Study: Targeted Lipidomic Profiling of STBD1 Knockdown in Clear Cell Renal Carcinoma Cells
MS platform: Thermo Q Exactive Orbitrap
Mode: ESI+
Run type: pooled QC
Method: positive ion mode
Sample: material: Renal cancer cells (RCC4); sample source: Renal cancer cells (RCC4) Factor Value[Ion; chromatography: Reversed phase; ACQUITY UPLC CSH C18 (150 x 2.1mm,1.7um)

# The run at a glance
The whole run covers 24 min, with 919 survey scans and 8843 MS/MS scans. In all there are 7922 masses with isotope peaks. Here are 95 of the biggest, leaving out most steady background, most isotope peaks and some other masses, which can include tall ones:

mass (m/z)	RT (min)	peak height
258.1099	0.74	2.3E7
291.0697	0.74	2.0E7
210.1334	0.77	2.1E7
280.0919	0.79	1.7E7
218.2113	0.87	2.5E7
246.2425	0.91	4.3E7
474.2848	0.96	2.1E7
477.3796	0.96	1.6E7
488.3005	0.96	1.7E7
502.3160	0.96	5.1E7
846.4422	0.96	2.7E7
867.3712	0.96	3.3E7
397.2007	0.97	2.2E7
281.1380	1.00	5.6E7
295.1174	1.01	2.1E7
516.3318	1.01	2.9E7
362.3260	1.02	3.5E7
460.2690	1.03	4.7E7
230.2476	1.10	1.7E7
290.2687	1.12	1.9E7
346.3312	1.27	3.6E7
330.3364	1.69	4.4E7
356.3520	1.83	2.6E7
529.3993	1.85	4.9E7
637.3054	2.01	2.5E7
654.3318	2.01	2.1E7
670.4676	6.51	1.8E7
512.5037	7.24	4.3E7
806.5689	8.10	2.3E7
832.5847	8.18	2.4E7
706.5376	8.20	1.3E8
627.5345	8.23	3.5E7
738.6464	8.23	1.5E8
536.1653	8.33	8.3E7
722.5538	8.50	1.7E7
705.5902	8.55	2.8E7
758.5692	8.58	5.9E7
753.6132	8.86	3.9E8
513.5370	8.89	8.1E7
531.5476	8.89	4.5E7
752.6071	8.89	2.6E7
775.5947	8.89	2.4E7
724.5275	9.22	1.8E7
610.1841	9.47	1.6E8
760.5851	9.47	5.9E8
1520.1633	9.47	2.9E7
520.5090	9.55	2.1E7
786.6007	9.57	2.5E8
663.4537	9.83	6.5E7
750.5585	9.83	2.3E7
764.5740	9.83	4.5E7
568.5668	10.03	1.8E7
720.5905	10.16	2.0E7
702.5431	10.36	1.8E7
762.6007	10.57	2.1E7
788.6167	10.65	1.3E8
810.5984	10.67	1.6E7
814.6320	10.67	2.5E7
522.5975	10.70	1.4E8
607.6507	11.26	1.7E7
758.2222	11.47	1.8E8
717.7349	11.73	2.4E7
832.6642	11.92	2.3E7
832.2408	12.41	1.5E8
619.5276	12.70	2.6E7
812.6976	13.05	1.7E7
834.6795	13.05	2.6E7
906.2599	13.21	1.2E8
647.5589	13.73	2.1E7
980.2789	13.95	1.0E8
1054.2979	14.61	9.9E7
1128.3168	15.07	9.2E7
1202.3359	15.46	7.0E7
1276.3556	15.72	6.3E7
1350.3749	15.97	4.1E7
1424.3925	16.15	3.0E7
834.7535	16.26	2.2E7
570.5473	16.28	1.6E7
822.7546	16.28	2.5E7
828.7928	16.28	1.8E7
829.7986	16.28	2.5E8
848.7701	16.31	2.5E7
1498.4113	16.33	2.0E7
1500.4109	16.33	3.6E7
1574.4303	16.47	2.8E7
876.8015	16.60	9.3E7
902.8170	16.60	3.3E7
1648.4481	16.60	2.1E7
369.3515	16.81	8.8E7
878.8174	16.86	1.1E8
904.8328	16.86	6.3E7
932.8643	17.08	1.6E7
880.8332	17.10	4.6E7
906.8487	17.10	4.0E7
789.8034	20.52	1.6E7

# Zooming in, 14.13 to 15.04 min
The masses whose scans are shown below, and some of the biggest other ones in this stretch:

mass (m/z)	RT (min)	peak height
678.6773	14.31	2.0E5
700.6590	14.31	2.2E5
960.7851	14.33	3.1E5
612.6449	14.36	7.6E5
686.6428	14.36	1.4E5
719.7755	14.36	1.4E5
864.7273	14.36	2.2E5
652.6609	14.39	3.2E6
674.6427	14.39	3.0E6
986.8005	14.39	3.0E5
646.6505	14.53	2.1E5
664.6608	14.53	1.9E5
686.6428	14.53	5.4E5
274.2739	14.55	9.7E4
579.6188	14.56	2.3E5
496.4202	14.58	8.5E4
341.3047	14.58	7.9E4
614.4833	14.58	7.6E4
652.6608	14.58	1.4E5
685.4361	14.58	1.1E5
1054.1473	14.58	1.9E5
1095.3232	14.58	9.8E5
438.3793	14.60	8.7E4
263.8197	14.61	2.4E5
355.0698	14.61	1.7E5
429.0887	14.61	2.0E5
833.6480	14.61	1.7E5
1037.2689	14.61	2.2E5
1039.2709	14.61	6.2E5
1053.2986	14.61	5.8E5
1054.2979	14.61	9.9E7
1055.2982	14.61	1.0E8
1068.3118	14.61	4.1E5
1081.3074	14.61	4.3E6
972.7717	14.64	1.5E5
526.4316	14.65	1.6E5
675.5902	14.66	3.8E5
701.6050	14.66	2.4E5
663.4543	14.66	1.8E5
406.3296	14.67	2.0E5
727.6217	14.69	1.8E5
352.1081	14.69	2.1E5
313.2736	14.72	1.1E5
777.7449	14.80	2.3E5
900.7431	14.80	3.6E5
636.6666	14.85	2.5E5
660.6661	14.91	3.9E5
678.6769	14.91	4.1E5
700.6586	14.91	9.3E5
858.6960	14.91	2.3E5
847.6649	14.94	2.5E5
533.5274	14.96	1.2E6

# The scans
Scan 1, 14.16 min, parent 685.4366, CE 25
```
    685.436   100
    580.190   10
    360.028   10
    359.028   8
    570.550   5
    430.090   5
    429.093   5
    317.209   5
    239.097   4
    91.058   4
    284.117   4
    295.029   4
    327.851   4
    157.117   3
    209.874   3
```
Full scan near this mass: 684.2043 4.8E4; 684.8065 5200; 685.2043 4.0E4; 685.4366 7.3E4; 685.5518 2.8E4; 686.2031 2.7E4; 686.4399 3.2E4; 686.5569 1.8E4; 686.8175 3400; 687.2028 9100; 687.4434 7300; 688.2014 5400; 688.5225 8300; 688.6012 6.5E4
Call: Ion formula C42H63NaO4P+; adduct and structure open. Another ion of the same compound would help confirm this.

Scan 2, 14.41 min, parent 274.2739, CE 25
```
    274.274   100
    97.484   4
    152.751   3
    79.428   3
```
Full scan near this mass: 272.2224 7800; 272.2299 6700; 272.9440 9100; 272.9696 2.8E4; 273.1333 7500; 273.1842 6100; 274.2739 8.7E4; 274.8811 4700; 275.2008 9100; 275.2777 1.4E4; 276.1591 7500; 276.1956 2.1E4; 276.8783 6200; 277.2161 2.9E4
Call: Best ion formula, uncertain: C16H36NO2+. A better scan would help confirm this.

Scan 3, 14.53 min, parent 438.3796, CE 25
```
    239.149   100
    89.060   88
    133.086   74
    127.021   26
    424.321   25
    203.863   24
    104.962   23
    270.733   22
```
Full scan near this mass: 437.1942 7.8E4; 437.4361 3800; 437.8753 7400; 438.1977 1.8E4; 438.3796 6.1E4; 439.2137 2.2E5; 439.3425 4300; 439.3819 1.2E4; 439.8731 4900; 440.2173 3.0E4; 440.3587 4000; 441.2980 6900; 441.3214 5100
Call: Best ion formula, uncertain: C23H52NO6+. A better scan would help confirm this.

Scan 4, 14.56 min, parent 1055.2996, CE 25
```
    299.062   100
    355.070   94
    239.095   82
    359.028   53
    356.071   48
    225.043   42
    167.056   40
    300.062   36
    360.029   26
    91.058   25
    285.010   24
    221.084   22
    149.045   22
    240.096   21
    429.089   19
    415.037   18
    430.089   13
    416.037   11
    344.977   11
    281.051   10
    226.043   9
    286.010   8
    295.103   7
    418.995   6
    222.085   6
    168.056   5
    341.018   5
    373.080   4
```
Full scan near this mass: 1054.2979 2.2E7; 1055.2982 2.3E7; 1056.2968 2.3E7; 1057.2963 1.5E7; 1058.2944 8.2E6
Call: Reads as siloxane background ion.

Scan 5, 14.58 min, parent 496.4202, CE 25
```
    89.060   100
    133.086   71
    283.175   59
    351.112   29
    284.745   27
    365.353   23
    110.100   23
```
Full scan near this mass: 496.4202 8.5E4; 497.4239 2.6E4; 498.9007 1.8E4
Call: Ion C26H58NO7+, likely [M+NH4]+ of C26H54O7; structure open.

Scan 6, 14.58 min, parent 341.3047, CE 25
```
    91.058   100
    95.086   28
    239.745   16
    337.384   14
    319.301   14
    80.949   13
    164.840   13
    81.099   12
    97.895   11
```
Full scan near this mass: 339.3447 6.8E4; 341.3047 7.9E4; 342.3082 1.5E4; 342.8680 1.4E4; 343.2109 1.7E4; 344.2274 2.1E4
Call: Ion formula C21H41O3+; adduct and structure open. A better scan would help confirm this. Some main peaks are unassigned, so the spectrum may be mixed.

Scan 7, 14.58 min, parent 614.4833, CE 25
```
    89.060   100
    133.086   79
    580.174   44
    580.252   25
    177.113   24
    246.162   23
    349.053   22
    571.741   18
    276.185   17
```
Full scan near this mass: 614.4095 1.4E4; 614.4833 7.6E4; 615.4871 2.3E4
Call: Ion C31H68NO10+, likely [M+NH4]+ of C31H64O10; structure open.
Annotated peaks:
89.060: C4H9O2+
133.086: C6H13O3+
177.113: C8H17O4+
246.162: C16H22O2+•
Ranked candidates for C31H64O10 [M+NH4]+:
CCCCCCCCCCCCCOCCOCCOCCOCCOCCOCCOCCOCCOCCO: 22%
other: 78%

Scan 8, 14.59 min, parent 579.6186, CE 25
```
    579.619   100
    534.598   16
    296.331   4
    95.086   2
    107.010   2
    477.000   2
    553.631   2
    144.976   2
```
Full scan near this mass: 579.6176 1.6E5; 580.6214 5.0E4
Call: Best ion formula, uncertain: C38H79N2O+.
Annotated peaks:
95.086: C7H11+
534.598: C37H76N+
579.619: C38H79N2O+ (precursor)

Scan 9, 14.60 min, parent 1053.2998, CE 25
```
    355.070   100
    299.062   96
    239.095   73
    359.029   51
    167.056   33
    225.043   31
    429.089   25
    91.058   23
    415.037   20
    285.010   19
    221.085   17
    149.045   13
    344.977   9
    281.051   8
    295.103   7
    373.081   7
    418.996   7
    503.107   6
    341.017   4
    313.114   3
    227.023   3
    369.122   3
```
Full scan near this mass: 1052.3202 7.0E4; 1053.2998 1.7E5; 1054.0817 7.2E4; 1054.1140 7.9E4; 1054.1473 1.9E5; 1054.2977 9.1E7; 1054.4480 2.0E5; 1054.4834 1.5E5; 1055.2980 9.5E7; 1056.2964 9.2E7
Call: Reads as siloxane background ion.

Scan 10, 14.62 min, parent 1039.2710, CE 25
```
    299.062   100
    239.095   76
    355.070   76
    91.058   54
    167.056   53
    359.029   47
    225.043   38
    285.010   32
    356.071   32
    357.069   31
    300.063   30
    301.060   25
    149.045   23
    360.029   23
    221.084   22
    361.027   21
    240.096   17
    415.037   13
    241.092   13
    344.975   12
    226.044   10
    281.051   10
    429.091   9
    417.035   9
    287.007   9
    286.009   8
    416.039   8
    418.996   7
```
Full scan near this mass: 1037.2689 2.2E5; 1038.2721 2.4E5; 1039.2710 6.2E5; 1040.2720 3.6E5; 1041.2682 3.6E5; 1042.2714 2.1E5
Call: Reads as siloxane background ion.

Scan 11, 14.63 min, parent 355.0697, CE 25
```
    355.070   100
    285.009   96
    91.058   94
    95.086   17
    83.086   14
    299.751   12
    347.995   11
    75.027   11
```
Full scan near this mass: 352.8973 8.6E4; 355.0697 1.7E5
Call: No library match. No formula scored well. Low-mass fragments fit 95.086 C7H11+, 83.086 C6H11+.

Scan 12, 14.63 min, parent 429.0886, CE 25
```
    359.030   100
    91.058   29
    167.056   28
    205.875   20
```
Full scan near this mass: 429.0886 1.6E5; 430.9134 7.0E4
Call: Reads as siloxane background ion. A better scan would help confirm this.

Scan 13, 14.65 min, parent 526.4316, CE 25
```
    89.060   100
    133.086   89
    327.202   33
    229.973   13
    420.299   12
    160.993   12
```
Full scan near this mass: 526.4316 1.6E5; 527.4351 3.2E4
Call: Ion C27H60NO8+, likely [M+NH4]+ of C27H56O8; structure open. Likely class: Organooxygen compounds.
Ranked candidates for C27H56O8 [M+NH4]+:
CCCCCCCCCCCCCOCCOCCOCCOCCOCCOCCOCCO: 19%
CCCCCCCCCCCC(C)OCCOCCOCCOCCOCCOCCOCCO (in silico): 10%
other: 71%

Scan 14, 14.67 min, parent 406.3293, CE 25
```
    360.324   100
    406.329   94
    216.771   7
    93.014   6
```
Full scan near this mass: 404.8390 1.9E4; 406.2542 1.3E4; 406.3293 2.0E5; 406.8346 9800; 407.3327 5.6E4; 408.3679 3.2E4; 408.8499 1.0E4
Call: Best ion formula, uncertain: C23H45NNaO3+.

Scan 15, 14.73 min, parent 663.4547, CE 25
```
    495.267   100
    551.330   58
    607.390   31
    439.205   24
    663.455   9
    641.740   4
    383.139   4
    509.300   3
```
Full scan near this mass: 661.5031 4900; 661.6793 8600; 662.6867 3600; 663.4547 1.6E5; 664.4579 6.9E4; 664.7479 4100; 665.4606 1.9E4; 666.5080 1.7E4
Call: Tris(2,4-di-tert-butylphenyl)phosphate, C42H63O4P, [M+H]+, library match (level 2). SMILES CC(C)(C)c1ccc(OP(=O)(Oc2ccc(C(C)(C)C)cc2C(C)(C)C)Oc2ccc(C(C)(C)C)cc2C(C)(C)C)c(C(C)(C)C)c1 No standard was run, so an isomer is possible.
Annotated peaks:
439.205: C26H32O4P+
495.267: C30H40O4P+
551.330: C34H48O4P+
663.455: C42H64O4P+ (precursor)

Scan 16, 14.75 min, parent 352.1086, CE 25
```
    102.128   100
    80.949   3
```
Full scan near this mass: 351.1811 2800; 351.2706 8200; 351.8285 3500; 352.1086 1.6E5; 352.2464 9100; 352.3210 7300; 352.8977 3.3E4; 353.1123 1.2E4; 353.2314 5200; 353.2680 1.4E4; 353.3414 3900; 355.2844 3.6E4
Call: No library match. Candidate ion formulas, none certain: C9H22NO13+, score 0.56. Low-mass fragments fit 102.128 C6H16N+.

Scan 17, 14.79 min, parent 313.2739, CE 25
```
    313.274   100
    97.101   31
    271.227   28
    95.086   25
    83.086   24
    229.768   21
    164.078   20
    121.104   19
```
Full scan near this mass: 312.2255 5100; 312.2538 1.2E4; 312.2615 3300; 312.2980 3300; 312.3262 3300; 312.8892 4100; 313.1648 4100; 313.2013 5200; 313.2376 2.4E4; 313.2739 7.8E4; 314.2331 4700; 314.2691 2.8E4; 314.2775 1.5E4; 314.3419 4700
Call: Ion formula C19H37O3+; adduct and structure open.
Annotated peaks:
83.086: C6H11+
95.086: C7H11+
97.101: C7H13+
271.227: C16H31O3+
313.274: C19H37O3+ (precursor)

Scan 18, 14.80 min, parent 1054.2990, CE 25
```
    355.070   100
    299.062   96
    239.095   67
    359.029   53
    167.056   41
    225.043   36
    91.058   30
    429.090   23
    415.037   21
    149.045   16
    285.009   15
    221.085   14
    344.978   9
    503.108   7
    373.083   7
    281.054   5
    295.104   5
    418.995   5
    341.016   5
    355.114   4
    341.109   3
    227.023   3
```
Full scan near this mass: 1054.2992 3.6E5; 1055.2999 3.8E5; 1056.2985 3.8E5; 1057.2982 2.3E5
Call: Reads as siloxane background ion.

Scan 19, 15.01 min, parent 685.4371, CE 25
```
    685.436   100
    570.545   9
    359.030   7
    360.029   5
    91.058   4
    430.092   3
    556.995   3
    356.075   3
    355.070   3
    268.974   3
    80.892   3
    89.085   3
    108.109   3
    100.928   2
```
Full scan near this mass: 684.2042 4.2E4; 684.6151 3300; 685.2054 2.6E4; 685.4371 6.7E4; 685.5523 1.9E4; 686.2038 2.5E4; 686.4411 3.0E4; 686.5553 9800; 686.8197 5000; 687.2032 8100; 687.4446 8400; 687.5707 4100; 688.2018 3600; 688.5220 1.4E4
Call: Ion formula C42H63NaO4P+; adduct and structure open. Another ion of the same compound would help confirm this.

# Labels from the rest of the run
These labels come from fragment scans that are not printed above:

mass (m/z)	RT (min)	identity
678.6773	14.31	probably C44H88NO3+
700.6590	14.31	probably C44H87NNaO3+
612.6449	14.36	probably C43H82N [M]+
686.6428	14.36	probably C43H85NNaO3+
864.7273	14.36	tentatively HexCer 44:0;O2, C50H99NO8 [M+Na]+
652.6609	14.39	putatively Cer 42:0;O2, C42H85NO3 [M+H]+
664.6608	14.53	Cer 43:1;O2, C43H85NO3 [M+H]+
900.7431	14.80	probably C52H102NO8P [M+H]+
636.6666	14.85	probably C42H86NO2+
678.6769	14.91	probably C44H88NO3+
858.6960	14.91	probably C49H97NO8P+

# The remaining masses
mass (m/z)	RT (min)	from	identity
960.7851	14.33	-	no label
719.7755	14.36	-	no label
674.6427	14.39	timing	probably [M+Na]+ of the molecule that gives 652.6609 (putatively Cer 42:0;O2)
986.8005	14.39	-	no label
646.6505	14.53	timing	probably [M+H-H2O]+ of the molecule that gives 664.6608 (Cer 43:1;O2)
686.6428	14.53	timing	probably [M+Na]+ of the molecule that gives 664.6608 (Cer 43:1;O2)
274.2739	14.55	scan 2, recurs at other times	tentatively C16H36NO2+ (perhaps background, or a peak's tail)
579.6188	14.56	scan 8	tentatively C38H79N2O+
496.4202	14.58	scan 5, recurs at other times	probably C26H54O7 [M+NH4]+ (perhaps background, or a peak's tail)
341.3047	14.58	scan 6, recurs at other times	probably C21H41O3+ (the spectrum may be mixed) (perhaps background, or a peak's tail)
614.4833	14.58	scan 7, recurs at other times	probably C31H64O10 [M+NH4]+ (perhaps background, or a peak's tail)
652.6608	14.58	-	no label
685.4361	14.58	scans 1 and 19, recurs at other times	probably C42H63NaO4P+ (perhaps background, or a peak's tail)
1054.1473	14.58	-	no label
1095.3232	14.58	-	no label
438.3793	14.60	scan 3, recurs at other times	tentatively C23H52NO6+ (perhaps background, or a peak's tail)
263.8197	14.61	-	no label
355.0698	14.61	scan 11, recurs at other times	no label (perhaps background, or a peak's tail)
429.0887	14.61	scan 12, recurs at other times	probably a siloxane background ion (perhaps background, or a peak's tail)
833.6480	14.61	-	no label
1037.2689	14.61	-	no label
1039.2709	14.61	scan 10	probably a siloxane background ion
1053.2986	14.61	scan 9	probably a siloxane background ion
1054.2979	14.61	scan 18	probably a siloxane background ion
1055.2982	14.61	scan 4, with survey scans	probably an isotope peak of 1054.2979
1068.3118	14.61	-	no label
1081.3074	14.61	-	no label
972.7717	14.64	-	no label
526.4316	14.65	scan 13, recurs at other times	probably C27H56O8 [M+NH4]+ (perhaps background, or a peak's tail)
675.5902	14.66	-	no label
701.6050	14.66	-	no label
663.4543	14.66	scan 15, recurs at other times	putatively Tris(2,4-di-tert-butylphenyl)phosphate, C42H63O4P [M+H]+, usually a lab contaminant (perhaps background, or a peak's tail)
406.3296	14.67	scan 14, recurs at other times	tentatively C23H45NNaO3+ (perhaps background, or a peak's tail)
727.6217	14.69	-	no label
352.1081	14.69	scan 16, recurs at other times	no label (perhaps background, or a peak's tail)
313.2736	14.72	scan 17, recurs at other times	C19H37O3+ (perhaps background, or a peak's tail)
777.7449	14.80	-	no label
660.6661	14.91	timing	probably [M+H-H2O]+ of the molecule that gives 678.6769 (C44H87NO3)
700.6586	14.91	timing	probably [M+Na]+ of the molecule that gives 678.6769 (C44H87NO3)
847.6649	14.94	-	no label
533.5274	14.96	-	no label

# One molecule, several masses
- At 14.39 min, 2 masses probably come from one molecule, putatively Cer 42:0;O2 (C42H85NO3): 652.6609 [M+H]+ and 674.6427 [M+Na]+.
- At 14.53 min, 3 masses probably come from one molecule, Cer 43:1;O2 (C43H85NO3): 664.6608 [M+H]+, 686.6428 [M+Na]+ and 646.6505 [M+H-H2O]+.
- At 14.91 min, 3 masses probably come from one molecule, C44H87NO3: 678.6769 [M+H]+, 700.6586 [M+Na]+ and 660.6661 [M+H-H2O]+.